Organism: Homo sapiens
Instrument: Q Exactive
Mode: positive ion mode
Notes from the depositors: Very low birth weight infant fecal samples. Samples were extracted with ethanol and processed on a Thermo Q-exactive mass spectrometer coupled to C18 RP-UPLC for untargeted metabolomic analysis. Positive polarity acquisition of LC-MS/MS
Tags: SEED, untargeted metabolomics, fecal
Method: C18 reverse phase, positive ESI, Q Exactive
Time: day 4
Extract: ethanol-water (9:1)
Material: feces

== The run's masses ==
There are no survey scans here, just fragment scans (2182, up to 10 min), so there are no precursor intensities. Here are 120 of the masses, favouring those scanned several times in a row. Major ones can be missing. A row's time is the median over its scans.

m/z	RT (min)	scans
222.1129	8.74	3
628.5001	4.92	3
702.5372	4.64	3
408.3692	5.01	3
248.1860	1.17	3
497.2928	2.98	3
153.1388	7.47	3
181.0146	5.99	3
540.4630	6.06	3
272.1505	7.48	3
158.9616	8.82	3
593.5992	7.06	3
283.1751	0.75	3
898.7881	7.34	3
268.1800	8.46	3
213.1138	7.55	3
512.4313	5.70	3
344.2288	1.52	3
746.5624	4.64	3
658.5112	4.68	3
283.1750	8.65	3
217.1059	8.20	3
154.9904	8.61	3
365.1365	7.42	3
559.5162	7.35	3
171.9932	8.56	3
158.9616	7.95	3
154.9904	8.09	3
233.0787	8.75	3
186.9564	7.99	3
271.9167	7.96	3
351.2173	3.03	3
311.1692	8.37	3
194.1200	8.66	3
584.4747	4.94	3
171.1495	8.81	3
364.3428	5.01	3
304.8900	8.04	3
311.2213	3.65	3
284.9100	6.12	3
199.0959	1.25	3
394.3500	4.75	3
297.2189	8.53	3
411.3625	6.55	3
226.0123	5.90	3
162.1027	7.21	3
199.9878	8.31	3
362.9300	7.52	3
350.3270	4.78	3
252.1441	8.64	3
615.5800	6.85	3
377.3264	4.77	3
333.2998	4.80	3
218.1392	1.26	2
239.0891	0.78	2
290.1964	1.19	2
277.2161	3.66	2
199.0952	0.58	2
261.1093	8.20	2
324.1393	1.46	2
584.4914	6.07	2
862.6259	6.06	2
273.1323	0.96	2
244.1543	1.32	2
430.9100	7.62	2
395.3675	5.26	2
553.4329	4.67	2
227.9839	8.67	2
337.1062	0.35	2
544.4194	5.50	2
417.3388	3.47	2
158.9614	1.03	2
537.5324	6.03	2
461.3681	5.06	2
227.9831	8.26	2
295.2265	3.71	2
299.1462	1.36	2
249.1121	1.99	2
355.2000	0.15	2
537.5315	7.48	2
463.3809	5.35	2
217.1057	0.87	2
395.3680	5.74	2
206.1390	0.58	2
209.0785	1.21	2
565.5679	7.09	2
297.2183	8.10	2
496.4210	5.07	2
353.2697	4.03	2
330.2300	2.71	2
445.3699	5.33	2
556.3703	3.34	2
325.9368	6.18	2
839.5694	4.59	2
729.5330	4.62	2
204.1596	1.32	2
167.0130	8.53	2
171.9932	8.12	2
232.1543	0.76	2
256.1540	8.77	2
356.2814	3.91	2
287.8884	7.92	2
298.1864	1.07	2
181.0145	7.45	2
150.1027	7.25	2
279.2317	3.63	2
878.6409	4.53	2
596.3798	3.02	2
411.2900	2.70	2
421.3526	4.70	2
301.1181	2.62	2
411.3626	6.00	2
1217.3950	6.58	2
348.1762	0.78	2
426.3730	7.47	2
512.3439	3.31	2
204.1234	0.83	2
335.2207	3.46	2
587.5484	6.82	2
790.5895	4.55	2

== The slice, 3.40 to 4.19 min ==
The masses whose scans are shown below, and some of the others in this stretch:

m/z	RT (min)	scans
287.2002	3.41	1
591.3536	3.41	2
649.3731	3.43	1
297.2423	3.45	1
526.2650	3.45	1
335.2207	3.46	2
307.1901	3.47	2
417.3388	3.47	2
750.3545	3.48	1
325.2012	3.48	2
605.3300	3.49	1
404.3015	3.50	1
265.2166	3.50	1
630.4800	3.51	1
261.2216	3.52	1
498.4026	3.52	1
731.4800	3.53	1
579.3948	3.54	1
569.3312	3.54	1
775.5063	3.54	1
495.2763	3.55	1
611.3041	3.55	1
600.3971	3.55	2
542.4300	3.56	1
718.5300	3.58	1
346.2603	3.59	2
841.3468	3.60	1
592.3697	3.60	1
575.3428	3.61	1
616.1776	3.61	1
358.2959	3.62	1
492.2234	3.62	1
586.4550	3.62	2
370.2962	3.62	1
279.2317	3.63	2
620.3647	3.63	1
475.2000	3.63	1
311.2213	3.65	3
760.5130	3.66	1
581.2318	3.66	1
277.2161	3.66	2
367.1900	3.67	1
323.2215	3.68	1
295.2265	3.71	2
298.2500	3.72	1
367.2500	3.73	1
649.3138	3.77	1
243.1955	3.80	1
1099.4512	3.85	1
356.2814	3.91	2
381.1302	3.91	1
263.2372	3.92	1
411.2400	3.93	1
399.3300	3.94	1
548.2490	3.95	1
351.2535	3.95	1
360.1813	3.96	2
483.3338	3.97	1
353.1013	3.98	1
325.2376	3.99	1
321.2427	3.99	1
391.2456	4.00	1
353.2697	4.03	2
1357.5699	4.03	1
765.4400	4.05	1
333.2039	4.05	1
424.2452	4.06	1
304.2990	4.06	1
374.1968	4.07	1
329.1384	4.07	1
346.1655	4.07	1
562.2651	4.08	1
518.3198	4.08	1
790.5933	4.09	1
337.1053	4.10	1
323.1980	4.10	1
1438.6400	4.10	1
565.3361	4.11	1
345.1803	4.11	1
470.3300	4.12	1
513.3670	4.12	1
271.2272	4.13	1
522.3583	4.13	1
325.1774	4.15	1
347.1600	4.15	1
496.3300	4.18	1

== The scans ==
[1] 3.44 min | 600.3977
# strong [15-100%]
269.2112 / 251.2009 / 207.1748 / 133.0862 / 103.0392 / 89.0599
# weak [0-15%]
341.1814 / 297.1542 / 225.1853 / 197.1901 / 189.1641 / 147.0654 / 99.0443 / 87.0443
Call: Fragments with one fitting formula: 103.0392 C4H7O3+, 89.0599 C4H9O2+, 87.0443 C4H7O2+.

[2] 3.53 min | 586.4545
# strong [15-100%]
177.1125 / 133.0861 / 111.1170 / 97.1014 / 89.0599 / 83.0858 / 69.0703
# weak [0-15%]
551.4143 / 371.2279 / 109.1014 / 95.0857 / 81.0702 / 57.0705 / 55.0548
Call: Likely formula C29H60O10 ([M+NH4]+, ion C29H64NO10+). (p = 0.98).
Assigned peaks:
- 55.0548 C4H7+
- 57.0705 C4H9+
- 69.0703 C5H9+
- 81.0702 C6H9+
- 83.0858 C6H11+
- 89.0599 C4H9O2+
- 95.0857 C7H11+
- 97.1014 C7H13+
- 109.1014 C8H13+
- 111.1170 C8H15+
- 133.0861 C6H13O3+
- 177.1125 C8H17O4+
- 371.2279 C16H35O9+
- 551.4143 C29H59O9+ loss of H2O + NH3
Structure candidates for C29H60O10 [M+NH4]+, most likely first:
- CCCCCCCCCCCC(O)COCCOCCOCCOCCOCCOCCOCCOCCO (in silico) (0.11)
- CCCCCCCCCCCOCCOCCOCCOCCOCCOCCOCCOCCOCCO (0.05)
- none of these (0.84)

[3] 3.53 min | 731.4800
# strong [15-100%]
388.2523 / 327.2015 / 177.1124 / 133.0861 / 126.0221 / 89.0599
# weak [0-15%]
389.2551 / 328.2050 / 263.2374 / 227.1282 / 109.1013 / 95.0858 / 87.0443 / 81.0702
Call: Fragments with one fitting formula: 109.1013 C8H13+, 95.0858 C7H11+, 89.0599 C4H9O2+, 87.0443 C4H7O2+, 81.0702 C6H9+.

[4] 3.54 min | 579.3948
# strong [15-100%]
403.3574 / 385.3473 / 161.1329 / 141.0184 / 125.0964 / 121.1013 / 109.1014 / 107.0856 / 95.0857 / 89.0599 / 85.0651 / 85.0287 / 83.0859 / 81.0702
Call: Fragments with one fitting formula: 161.1329 C12H17+, 125.0964 C8H13O+, 121.1013 C9H13+, 109.1014 C8H13+, 107.0856 C8H11+, 95.0857 C7H11+, 89.0599 C4H9O2+, 85.0651 C5H9O+, 85.0287 C4H5O2+, 83.0859 C6H11+, 81.0702 C6H9+.

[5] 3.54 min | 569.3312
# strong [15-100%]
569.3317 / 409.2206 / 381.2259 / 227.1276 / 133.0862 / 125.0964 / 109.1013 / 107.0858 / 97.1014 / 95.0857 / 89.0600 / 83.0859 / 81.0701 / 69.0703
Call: Likely formula C28H50O10 ([M+Na]+, ion C28H50NaO10+). This ion alone may not settle the call. (p = 0.82).
Assigned peaks:
- 69.0703 C5H9+
- 81.0701 C6H9+
- 83.0859 C6H11+
- 89.0600 C4H9O2+
- 95.0857 C7H11+
- 97.1014 C7H13+
- 107.0858 C8H11+
- 109.1013 C8H13+
- 125.0964 C8H13O+
- 133.0862 C6H13O3+
- 227.1276 C12H19O4+
- 409.2206 C20H34NaO7+
- 569.3317 precursor

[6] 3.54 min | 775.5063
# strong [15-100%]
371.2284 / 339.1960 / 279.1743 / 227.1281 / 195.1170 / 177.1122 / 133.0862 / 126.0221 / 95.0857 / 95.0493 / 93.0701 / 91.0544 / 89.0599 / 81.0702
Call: Fragments with one fitting formula: 95.0857 C7H11+, 93.0701 C7H9+, 91.0544 C7H7+, 89.0599 C4H9O2+, 81.0702 C6H9+.

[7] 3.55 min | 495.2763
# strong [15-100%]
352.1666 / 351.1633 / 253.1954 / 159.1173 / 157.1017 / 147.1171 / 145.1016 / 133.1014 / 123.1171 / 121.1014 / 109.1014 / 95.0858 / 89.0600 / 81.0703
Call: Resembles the [M+H]+ spectrum of diosgenin (CC1CCC2(OC1)OC1CC3C4CC=C5CC(O)CCC5(C)C4CCC3(C)C1C2C, m/z 415.3207); the precursor differs by +O3S. Likely C27H42O6S, observed as [M+H]+. Treat the relationship as a lead only.
Assigned peaks:
- 81.0703 C6H9+
- 95.0858 C7H11+
- 109.1014 C8H13+
- 121.1014 C9H13+
- 123.1171 C9H15+
- 133.1014 C10H13+
- 145.1016 C11H13+
- 147.1171 C11H15+
- 157.1017 C12H13+
- 159.1173 C12H15+
- 253.1954 C19H25+
- 351.1633 C19H27O4S+

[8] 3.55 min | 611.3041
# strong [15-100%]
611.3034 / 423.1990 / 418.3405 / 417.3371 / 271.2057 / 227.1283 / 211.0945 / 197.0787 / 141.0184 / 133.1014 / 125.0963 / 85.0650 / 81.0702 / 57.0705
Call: Best ion formula, uncertain: C38H43O7+. A better scan would help confirm this. (p = 0.65).
Assigned peaks:
- 57.0705 C4H9+
- 81.0702 C6H9+
- 85.0650 C5H9O+
- 125.0963 C8H13O+
- 133.1014 C10H13+
- 141.0184 C6H5O4+
- 227.1283 C12H19O4+
- 271.2057 C19H27O+
- 611.3034 precursor
Structure candidates for C38H42O7 [M+H]+, most likely first:
- Blepharocalyxin C, Oc1ccc(C=CC(CC(O)CCc2ccc(O)cc2)C2C(O)CC(CCc3ccc(O)cc3)OC2c2ccc(O)cc2)cc1 (0.08)
- Oc1ccc(C=CC(C(O)CCCc2ccc(O)cc2)C2C(O)CC(CCc3ccc(O)cc3)OC2c2ccc(O)cc2)cc1 (0.03)
- none of these (0.89)

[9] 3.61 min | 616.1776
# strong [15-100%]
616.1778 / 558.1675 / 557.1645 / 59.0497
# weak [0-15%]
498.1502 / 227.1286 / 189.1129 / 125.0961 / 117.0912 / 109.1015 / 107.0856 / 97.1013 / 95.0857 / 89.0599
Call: Fragments with one fitting formula: 109.1015 C8H13+, 107.0856 C8H11+, 97.1013 C7H13+, 95.0857 C7H11+, 89.0599 C4H9O2+, 59.0497 C3H7O+.

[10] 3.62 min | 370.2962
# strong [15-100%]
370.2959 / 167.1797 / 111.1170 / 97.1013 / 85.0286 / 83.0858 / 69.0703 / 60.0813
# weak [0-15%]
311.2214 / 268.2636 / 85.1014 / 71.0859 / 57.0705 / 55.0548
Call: Level 3: CAR 14:1 | C21H39NO4 | [M+H]+.
Assigned peaks:
- 55.0548 C4H7+
- 57.0705 C4H9+
- 60.0813 C3H10N+
- 69.0703 C5H9+
- 71.0859 C5H11+
- 83.0858 C6H11+
- 85.0286 C4H5O2+
- 85.1014 C6H13+
- 97.1013 C7H13+
- 111.1170 C8H15+
- 167.1797 C12H23+
- 268.2636 C17H34NO+
- 311.2214 C18H31O4+ loss of C3H9N
- 370.2959 precursor

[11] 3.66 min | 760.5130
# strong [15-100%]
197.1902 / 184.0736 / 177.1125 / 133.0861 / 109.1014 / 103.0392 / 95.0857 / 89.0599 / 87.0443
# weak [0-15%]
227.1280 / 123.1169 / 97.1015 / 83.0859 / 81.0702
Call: Probably PS 34:2, C40H74NO10P, as [M+H]+. (p = 0.73).
Assigned peaks:
- 81.0702 C6H9+
- 83.0859 C6H11+
- 87.0443 C4H7O2+
- 95.0857 C7H11+
- 97.1015 C7H13+
- 103.0392 C4H7O3+
- 109.1014 C8H13+
- 123.1169 C9H15+
- 184.0736 C5H15NO4P+
- 197.1902 C13H25O+
- 227.1280 C12H19O4+

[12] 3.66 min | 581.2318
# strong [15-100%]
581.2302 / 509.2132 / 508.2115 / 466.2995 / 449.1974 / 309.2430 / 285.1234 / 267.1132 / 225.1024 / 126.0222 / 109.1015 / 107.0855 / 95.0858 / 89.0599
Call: Fragments with one fitting formula: 109.1015 C8H13+, 107.0855 C8H11+, 95.0858 C7H11+, 89.0599 C4H9O2+.

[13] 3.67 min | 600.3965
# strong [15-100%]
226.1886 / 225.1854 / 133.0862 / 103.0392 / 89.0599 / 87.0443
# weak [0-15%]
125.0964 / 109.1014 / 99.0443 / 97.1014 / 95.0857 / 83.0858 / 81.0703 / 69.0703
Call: Formula candidates: C28H58NO12+ 0.41. Fragments with one fitting formula: 125.0964 C8H13O+, 109.1014 C8H13+, 103.0392 C4H7O3+, 99.0443 C5H7O2+, 97.1014 C7H13+, 95.0857 C7H11+, 89.0599 C4H9O2+, 87.0443 C4H7O2+, 83.0858 C6H11+, 81.0703 C6H9+, 69.0703 C5H9+.

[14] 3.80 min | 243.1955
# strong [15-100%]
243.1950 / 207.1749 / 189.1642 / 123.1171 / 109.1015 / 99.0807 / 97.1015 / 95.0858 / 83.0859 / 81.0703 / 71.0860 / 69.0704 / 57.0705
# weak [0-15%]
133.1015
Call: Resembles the [M+H]+ spectrum of FA 18:2;O (m/z 297.2424); the precursor differs by -C4H6. Ion C14H27O3+, neutral C14H26O3. The link is tentative.
Assigned peaks:
- 57.0705 C4H9+
- 69.0704 C5H9+
- 71.0860 C5H11+
- 81.0703 C6H9+
- 83.0859 C6H11+
- 95.0858 C7H11+
- 97.1015 C7H13+
- 99.0807 C6H11O+
- 109.1015 C8H13+
- 123.1171 C9H15+
- 133.1015 C10H13+
- 189.1642 C14H21+ loss of 3 H2O
- 207.1749 C14H23O+ loss of 2 H2O
- 243.1950 precursor

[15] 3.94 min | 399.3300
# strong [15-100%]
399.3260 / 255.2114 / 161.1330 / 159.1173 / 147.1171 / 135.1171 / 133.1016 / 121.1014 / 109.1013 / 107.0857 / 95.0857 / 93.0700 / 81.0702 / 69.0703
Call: Fragments with one fitting formula: 161.1330 C12H17+, 159.1173 C12H15+, 147.1171 C11H15+, 135.1171 C10H15+, 133.1016 C10H13+, 121.1014 C9H13+, 109.1013 C8H13+, 107.0857 C8H11+, 95.0857 C7H11+, 93.0700 C7H9+, 81.0702 C6H9+, 69.0703 C5H9+.

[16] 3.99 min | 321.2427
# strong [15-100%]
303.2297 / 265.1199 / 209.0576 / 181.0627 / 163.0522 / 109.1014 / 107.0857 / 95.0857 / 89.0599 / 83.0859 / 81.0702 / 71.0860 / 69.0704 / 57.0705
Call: Likely formula C20H32O3 ([M+H]+, ion C20H33O3+). (p = 0.75).
Assigned peaks:
- 57.0705 C4H9+
- 69.0704 C5H9+
- 71.0860 C5H11+
- 81.0702 C6H9+
- 83.0859 C6H11+
- 95.0857 C7H11+
- 107.0857 C8H11+
- 109.1014 C8H13+

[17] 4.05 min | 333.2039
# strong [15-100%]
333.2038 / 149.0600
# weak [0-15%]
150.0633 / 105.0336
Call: Formula candidates: C18H30NaO4+ 0.19; C15H29N2O6+ 0.09.

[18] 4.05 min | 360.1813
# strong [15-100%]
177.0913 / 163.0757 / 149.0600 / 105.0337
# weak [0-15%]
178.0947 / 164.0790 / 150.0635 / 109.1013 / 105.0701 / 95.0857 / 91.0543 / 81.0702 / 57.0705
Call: Likely formula C20H22O5 ([M+NH4]+, ion C20H26NO5+). (p = 0.87).
Assigned peaks:
- 91.0543 C7H7+
- 95.0857 C7H11+
- 105.0337 C7H5O+
- 149.0600 C9H9O2+
- 163.0757 C10H11O2+
- 177.0913 C11H13O2+
Structure candidates for C20H22O5 [M+NH4]+, most likely first:
- Di(propylene glycol) dibenzoate, CC(COCC(C)OC(=O)c1ccccc1)OC(=O)c1ccccc1 (0.05)
- O=C(CCc1ccccc1)OCCOCCOC(=O)c1ccccc1 (in silico) (0.05)
- none of these (0.90)

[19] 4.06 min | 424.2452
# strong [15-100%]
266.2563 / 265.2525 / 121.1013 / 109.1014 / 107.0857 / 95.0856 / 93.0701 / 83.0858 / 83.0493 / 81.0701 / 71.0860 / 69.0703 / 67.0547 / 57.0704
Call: Formula candidates: C19H39NO7P+ 0.36; C21H34N3O6+ 0.16. Fragments with one fitting formula: 121.1013 C9H13+, 109.1014 C8H13+, 107.0857 C8H11+, 95.0856 C7H11+, 93.0701 C7H9+, 83.0858 C6H11+, 81.0701 C6H9+, 71.0860 C5H11+, 69.0703 C5H9+, 67.0547 C5H7+, 57.0704 C4H9+.

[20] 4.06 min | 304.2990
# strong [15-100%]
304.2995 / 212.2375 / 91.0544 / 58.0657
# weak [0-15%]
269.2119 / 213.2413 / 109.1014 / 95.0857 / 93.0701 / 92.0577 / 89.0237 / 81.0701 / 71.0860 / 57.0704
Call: Tentatively Benzododecinium, CCCCCCCCCCCC[N+](C)(C)Cc1ccccc1 or a related isomer (C21H38N, [M]+). (p = 0.52). Class: Benzene and substituted derivatives.
Assigned peaks:
- 58.0657 C3H8N+
- 81.0701 C6H9+
- 91.0544 C7H7+
- 95.0857 C7H11+
- 212.2375 C14H30N+ loss of C7H8
- 304.2995 precursor

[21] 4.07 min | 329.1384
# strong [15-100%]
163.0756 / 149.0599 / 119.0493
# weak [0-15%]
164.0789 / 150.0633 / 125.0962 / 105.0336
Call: Tentatively 2-(2-benzoyloxyethoxy)ethyl 4-methylbenzoate, Cc1ccc(C(=O)OCCOCCOC(=O)c2ccccc2)cc1 (C19H20O5, [M+H]+). (p = 0.61). Class: Benzene and substituted derivatives.
Assigned peaks:
- 105.0336 C7H5O+
- 119.0493 C8H7O+
- 125.0962 C8H13O+
- 149.0599 C9H9O2+
- 163.0756 C10H11O2+
Structure candidates for C19H20O5 [M+H]+, most likely first:
- 2-(2-benzoyloxyethoxy)ethyl 4-methylbenzoate, Cc1ccc(C(=O)OCCOCCOC(=O)c2ccccc2)cc1 (0.61)
- none of these (0.39)

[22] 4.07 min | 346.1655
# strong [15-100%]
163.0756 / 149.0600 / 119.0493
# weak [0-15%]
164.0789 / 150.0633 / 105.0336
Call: Comes out with scan 21, and the two masses fit one molecule, C19H20O5, as [M+H]+ there and [M+NH4]+ here. Tentatively 2-(2-benzoyloxyethoxy)ethyl 4-methylbenzoate, Cc1ccc(C(=O)OCCOCCOC(=O)c2ccccc2)cc1 or a related isomer (C19H20O5, [M+NH4]+). (p = 0.51). Class: Benzene and substituted derivatives.
Assigned peaks:
- 105.0336 C7H5O+
- 119.0493 C8H7O+
- 149.0600 C9H9O2+
- 163.0756 C10H11O2+
Structure candidates for C19H20O5 [M+NH4]+, most likely first:
- 2-(2-benzoyloxyethoxy)ethyl 4-methylbenzoate, Cc1ccc(C(=O)OCCOCCOC(=O)c2ccccc2)cc1 (0.39)
- Cc1cccc(C(=O)OCCOCCOC(=O)c2ccccc2)c1 (in silico) (0.04)
- none of these (0.57)

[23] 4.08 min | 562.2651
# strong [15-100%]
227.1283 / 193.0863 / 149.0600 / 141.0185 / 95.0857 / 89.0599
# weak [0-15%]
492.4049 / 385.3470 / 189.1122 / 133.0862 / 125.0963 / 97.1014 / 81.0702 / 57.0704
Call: Best ion formula, uncertain: C29H40NO10+. (p = 0.57).
Assigned peaks:
- 57.0704 C4H9+
- 81.0702 C6H9+
- 89.0599 C4H9O2+
- 95.0857 C7H11+
- 97.1014 C7H13+
- 125.0963 C8H13O+
- 133.0862 C6H13O3+
- 141.0185 C6H5O4+
- 149.0600 C9H9O2+
- 189.1122 C9H17O4+
- 193.0863 C11H13O3+
- 227.1283 C12H19O4+

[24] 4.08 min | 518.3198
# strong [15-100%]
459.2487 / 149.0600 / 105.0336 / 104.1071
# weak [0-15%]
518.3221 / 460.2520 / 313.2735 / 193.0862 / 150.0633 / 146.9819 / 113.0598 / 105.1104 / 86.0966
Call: Probably LPC 16:0, C24H50NO7P, as [M+Na]+. (p = 0.72).
Assigned peaks:
- 86.0966 C5H12N+
- 104.1071 C5H14NO+
- 105.0336 C7H5O+
- 113.0598 C6H9O2+
- 146.9819 C2H5NaO4P+
- 149.0600 C9H9O2+
- 193.0862 C11H13O3+
- 313.2735 C19H37O3+
- 459.2487 C21H41NaO7P+ loss of C3H9N
- 518.3221 precursor

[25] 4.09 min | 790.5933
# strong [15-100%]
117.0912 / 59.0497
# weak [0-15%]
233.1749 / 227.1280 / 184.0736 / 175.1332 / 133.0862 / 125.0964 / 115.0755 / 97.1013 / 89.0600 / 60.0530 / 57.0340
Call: [M+NH4]+ of C39H80O14, probably CC(O)COC(C)COC(C)COC(C)COC(C)COC(C)COC(C)COC(C)COC(C)COC(C)COC(C)COC(C)COC(C)CO. (p = 0.76). Class: Organooxygen compounds.
Assigned peaks:
- 57.0340 C3H5O+
- 59.0497 C3H7O+
- 89.0600 C4H9O2+ (*COC(C)CO)
- 115.0755 C6H11O2+
- 117.0912 C6H13O2+
- 175.1332 C9H19O3+
- 227.1280 C12H19O4+
- 233.1749 C12H25O4+
Structure candidates for C39H80O14 [M+NH4]+, most likely first:
- CC(O)COC(C)COC(C)COC(C)COC(C)COC(C)COC(C)COC(C)COC(C)COC(C)COC(C)COC(C)COC(C)CO (0.76)
- none of these (0.24)

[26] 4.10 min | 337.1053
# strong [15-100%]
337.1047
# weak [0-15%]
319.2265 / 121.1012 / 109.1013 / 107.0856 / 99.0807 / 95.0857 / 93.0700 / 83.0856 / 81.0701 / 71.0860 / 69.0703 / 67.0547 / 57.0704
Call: Likely formula C18H18O5 ([M+Na]+, ion C18H18NaO5+). (p = 0.89).
Assigned peaks:
- 57.0704 C4H9+
- 67.0547 C5H7+
- 69.0703 C5H9+
- 71.0860 C5H11+
- 81.0701 C6H9+
- 83.0856 C6H11+
- 93.0700 C7H9+
- 95.0857 C7H11+
- 99.0807 C6H11O+
- 107.0856 C8H11+
- 109.1013 C8H13+
- 121.1012 C9H13+
- 337.1047 precursor

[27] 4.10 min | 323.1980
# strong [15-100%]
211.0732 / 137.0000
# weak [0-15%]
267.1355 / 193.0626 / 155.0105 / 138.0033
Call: [M+H]+ of C15H31O5P, probably butyl 3-dibutoxyphosphorylpropanoate, CCCCOC(=O)CCP(=O)(OCCCC)OCCCC. (p = 0.73). Class: Organic phosphonic acids and derivatives.
Assigned peaks:
- 137.0000 C3H6O4P+
- 155.0105 C3H8O5P+
- 193.0626 C7H14O4P+
- 211.0732 C7H16O5P+
- 267.1355 C11H24O5P+ loss of C4H8
Structure candidates for C15H31O5P [M+H]+, most likely first:
- butyl 3-dibutoxyphosphorylpropanoate, CCCCOC(=O)CCP(=O)(OCCCC)OCCCC (0.73)
- none of these (0.27)

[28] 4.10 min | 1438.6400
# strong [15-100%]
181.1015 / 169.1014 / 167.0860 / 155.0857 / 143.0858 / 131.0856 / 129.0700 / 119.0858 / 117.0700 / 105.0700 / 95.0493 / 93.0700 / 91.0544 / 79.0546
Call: Fragments with one fitting formula: 169.1014 C13H13+, 155.0857 C12H11+, 143.0858 C11H11+, 131.0856 C10H11+, 129.0700 C10H9+, 119.0858 C9H11+, 117.0700 C9H9+, 105.0700 C8H9+, 93.0700 C7H9+, 91.0544 C7H7+, 79.0546 C6H7+.

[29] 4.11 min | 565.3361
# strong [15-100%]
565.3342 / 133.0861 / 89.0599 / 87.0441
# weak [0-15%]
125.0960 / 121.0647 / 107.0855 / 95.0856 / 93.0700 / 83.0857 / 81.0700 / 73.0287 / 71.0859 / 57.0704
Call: Best ion formula, uncertain: C29H50NaO9+. This ion alone may not settle the call. (p = 0.67).
Assigned peaks:
- 57.0704 C4H9+
- 71.0859 C5H11+
- 73.0287 C3H5O2+
- 81.0700 C6H9+
- 83.0857 C6H11+
- 87.0441 C4H7O2+
- 89.0599 C4H9O2+
- 93.0700 C7H9+
- 95.0856 C7H11+
- 107.0855 C8H11+
- 121.0647 C8H9O+
- 125.0960 C8H13O+
- 133.0861 C6H13O3+
- 565.3342 precursor

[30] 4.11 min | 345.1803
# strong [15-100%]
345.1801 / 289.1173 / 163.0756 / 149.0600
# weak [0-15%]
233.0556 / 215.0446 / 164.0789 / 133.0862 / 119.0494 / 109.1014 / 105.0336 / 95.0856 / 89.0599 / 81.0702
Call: Comes out with scan 27, and the two masses fit one molecule, C15H31O5P, as [M+H]+ there and [M+Na]+ here. Tentatively butyl 3-dibutoxyphosphorylpropanoate, CCCCOC(=O)CCP(=O)(OCCCC)OCCCC (C15H31O5P, [M+Na]+). (p = 0.67). Class: Organic phosphonic acids and derivatives. This ion alone may not settle the call.
Assigned peaks:
- 81.0702 C6H9+
- 89.0599 C4H9O2+
- 95.0856 C7H11+
- 105.0336 C7H5O+
- 109.1014 C8H13+
- 119.0494 C8H7O+
- 149.0600 C9H9O2+
- 163.0756 C10H11O2+
- 215.0446 C7H13NaO4P+
- 233.0556 C7H15NaO5P+
- 289.1173 C11H23NaO5P+ loss of C4H8
- 345.1801 precursor

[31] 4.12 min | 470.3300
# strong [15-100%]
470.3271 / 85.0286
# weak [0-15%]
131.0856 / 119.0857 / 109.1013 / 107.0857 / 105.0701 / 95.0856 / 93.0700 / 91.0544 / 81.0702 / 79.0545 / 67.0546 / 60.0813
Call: The ion is C29H44NO4+. (p = 0.99). Class: Fatty Acyls.
Assigned peaks:
- 60.0813 C3H10N+
- 67.0546 C5H7+
- 79.0545 C6H7+
- 81.0702 C6H9+
- 85.0286 C4H5O2+
- 91.0544 C7H7+
- 93.0700 C7H9+
- 95.0856 C7H11+
- 105.0701 C8H9+
- 107.0857 C8H11+
- 109.1013 C8H13+
- 119.0857 C9H11+
- 131.0856 C10H11+
- 470.3271 precursor

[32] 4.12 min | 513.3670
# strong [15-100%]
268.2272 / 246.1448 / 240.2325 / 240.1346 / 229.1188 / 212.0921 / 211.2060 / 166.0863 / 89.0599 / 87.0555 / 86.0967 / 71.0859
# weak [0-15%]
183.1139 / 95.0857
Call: Likely formula C26H48N4O6 ([M+H]+, ion C26H49N4O6+). (p = 0.98). Class: Carboxylic acids and derivatives.
Assigned peaks:
- 71.0859 C5H11+
- 86.0967 C5H12N+
- 87.0555 C3H7N2O+
- 95.0857 C7H11+
- 166.0863 C9H12NO2+
- 183.1139 C9H15N2O2+
- 211.2060 C14H27O+
- 212.0921 C10H14NO4+
- 229.1188 C10H17N2O4+
- 240.1346 C11H18N3O3+
- 240.2325 C15H30NO+
- 246.1448 C10H20N3O4+
- 268.2272 C16H30NO2+

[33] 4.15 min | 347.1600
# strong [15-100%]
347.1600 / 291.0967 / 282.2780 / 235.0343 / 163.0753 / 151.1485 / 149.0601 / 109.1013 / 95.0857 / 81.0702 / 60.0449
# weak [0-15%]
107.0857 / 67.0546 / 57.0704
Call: Likely formula C14H29O6P ([M+Na]+, ion C14H29NaO6P+). A better scan would help confirm this. (p = 0.89).
Assigned peaks:
- 57.0704 C4H9+
- 67.0546 C5H7+
- 81.0702 C6H9+
- 95.0857 C7H11+
- 107.0857 C8H11+
- 109.1013 C8H13+
- 149.0601 C9H9O2+
- 151.1485 C11H19+
- 163.0753 C10H11O2+
- 235.0343 C6H13NaO6P+
- 291.0967 C10H21NaO6P+ loss of C4H8
- 347.1600 precursor
Structure candidates for C14H29O6P [M+Na]+, most likely first:
- CCCCOC(=O)COP(=O)(OCCCC)OCCCC (in silico) (0.14)
- none of these (0.86)

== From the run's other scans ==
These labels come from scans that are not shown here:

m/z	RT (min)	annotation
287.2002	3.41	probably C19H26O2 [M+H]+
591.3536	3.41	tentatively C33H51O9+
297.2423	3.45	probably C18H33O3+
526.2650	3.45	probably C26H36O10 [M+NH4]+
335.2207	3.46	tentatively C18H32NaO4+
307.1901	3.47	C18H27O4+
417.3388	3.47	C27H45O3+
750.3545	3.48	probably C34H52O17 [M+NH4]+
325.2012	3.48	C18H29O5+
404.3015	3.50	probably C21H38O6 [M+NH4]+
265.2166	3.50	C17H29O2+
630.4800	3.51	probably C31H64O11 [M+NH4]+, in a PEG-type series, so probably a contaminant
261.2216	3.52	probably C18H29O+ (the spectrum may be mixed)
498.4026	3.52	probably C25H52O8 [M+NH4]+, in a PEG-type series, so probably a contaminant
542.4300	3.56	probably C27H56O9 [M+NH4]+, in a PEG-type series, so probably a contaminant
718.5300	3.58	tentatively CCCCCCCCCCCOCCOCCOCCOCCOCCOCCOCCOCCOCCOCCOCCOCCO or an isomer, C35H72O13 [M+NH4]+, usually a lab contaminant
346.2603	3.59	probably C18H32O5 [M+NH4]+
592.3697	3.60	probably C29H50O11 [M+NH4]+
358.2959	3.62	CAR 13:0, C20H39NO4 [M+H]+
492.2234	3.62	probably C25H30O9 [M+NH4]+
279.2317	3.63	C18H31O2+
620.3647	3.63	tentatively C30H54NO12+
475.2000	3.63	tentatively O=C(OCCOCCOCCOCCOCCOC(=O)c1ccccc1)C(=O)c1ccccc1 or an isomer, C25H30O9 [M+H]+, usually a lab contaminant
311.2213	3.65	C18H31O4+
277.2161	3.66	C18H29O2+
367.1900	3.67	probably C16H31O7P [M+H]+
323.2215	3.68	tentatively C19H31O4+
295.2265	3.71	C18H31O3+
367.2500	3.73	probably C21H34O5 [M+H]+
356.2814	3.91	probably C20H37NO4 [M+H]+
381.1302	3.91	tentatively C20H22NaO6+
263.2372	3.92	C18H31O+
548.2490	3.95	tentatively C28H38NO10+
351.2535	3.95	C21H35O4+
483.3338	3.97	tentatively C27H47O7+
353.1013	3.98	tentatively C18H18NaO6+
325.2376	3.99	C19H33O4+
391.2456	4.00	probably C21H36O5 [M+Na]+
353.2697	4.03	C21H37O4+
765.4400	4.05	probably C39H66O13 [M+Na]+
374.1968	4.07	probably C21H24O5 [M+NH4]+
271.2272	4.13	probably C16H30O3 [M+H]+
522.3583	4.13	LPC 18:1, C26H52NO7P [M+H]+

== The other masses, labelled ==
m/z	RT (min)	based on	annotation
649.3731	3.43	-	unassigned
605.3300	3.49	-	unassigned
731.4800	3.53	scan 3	unassigned
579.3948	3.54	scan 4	unassigned
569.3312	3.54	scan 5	probably C28H50O10 [M+Na]+
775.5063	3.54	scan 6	unassigned
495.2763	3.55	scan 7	probably C27H42O6S [M+H]+
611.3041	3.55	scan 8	tentatively C38H43O7+
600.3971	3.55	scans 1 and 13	unassigned
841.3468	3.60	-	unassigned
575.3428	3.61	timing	probably [M+H]+ of the molecule that gives 592.3697 (C29H50O11)
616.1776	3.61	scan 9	unassigned
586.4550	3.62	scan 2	probably C29H60O10 [M+NH4]+, in a PEG-type series, so probably a contaminant
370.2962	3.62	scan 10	CAR 14:1, C21H39NO4 [M+H]+
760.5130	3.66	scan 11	likely PS 34:2, C40H74NO10P [M+H]+
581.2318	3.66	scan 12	unassigned
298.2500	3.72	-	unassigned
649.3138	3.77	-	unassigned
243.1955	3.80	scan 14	probably C14H26O3 [M+H]+
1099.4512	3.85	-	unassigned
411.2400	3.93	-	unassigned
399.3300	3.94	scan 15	unassigned
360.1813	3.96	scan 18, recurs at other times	probably C20H22O5 [M+NH4]+ (perhaps background, or a peak's tail)
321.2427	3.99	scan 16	probably C20H32O3 [M+H]+
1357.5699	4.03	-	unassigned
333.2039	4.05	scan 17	unassigned
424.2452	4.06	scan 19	unassigned
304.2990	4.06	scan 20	tentatively Benzododecinium or an isomer, C21H38N [M]+, usually a lab contaminant
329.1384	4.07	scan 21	tentatively 2-(2-benzoyloxyethoxy)ethyl 4-methylbenzoate, C19H20O5 [M+H]+, usually a lab contaminant
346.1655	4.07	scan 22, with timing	probably [M+NH4]+ of the molecule that gives 329.1384 (tentatively 2-(2-benzoyloxyethoxy)ethyl 4-methylbenzoate), usually a lab contaminant
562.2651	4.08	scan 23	tentatively C29H40NO10+
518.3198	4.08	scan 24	likely LPC 16:0, C24H50NO7P [M+Na]+
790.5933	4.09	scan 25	likely CC(O)COC(C)COC(C)COC(C)COC(C)COC(C)COC(C)COC(C)COC(C)COC(C)COC(C)COC(C)COC(C)CO, C39H80O14 [M+NH4]+, usually a lab contaminant
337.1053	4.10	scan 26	probably C18H18O5 [M+Na]+
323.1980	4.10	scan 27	likely butyl 3-dibutoxyphosphorylpropanoate, C15H31O5P [M+H]+, usually a lab contaminant
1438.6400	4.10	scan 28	unassigned
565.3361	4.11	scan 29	tentatively C29H50NaO9+
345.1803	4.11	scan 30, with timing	probably [M+Na]+ of the molecule that gives 323.1980 (likely butyl 3-dibutoxyphosphorylpropanoate), usually a lab contaminant
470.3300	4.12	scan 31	C29H44NO4+
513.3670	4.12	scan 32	probably C26H48N4O6 [M+H]+
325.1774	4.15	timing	probably [M+H]+ of the molecule that gives 347.1600 (C14H29O6P)
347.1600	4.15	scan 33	probably C14H29O6P [M+Na]+
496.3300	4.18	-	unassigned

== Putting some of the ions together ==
- At 3.60 min, 2 masses probably come from one molecule, C29H50O11: 592.3697 [M+NH4]+ and 575.3428 [M+H]+.
- At 4.07 min, 2 masses probably come from one molecule, tentatively 2-(2-benzoyloxyethoxy)ethyl 4-methylbenzoate (C19H20O5), usually a lab contaminant: 329.1384 [M+H]+ and 346.1655 [M+NH4]+.
- At 4.10 min, 2 masses probably come from one molecule, likely butyl 3-dibutoxyphosphorylpropanoate (C15H31O5P), usually a lab contaminant: 323.1980 [M+H]+ and 345.1803 [M+Na]+.
- At 4.15 min, 2 masses probably come from one molecule, C14H29O6P: 347.1600 [M+Na]+ and 325.1774 [M+H]+.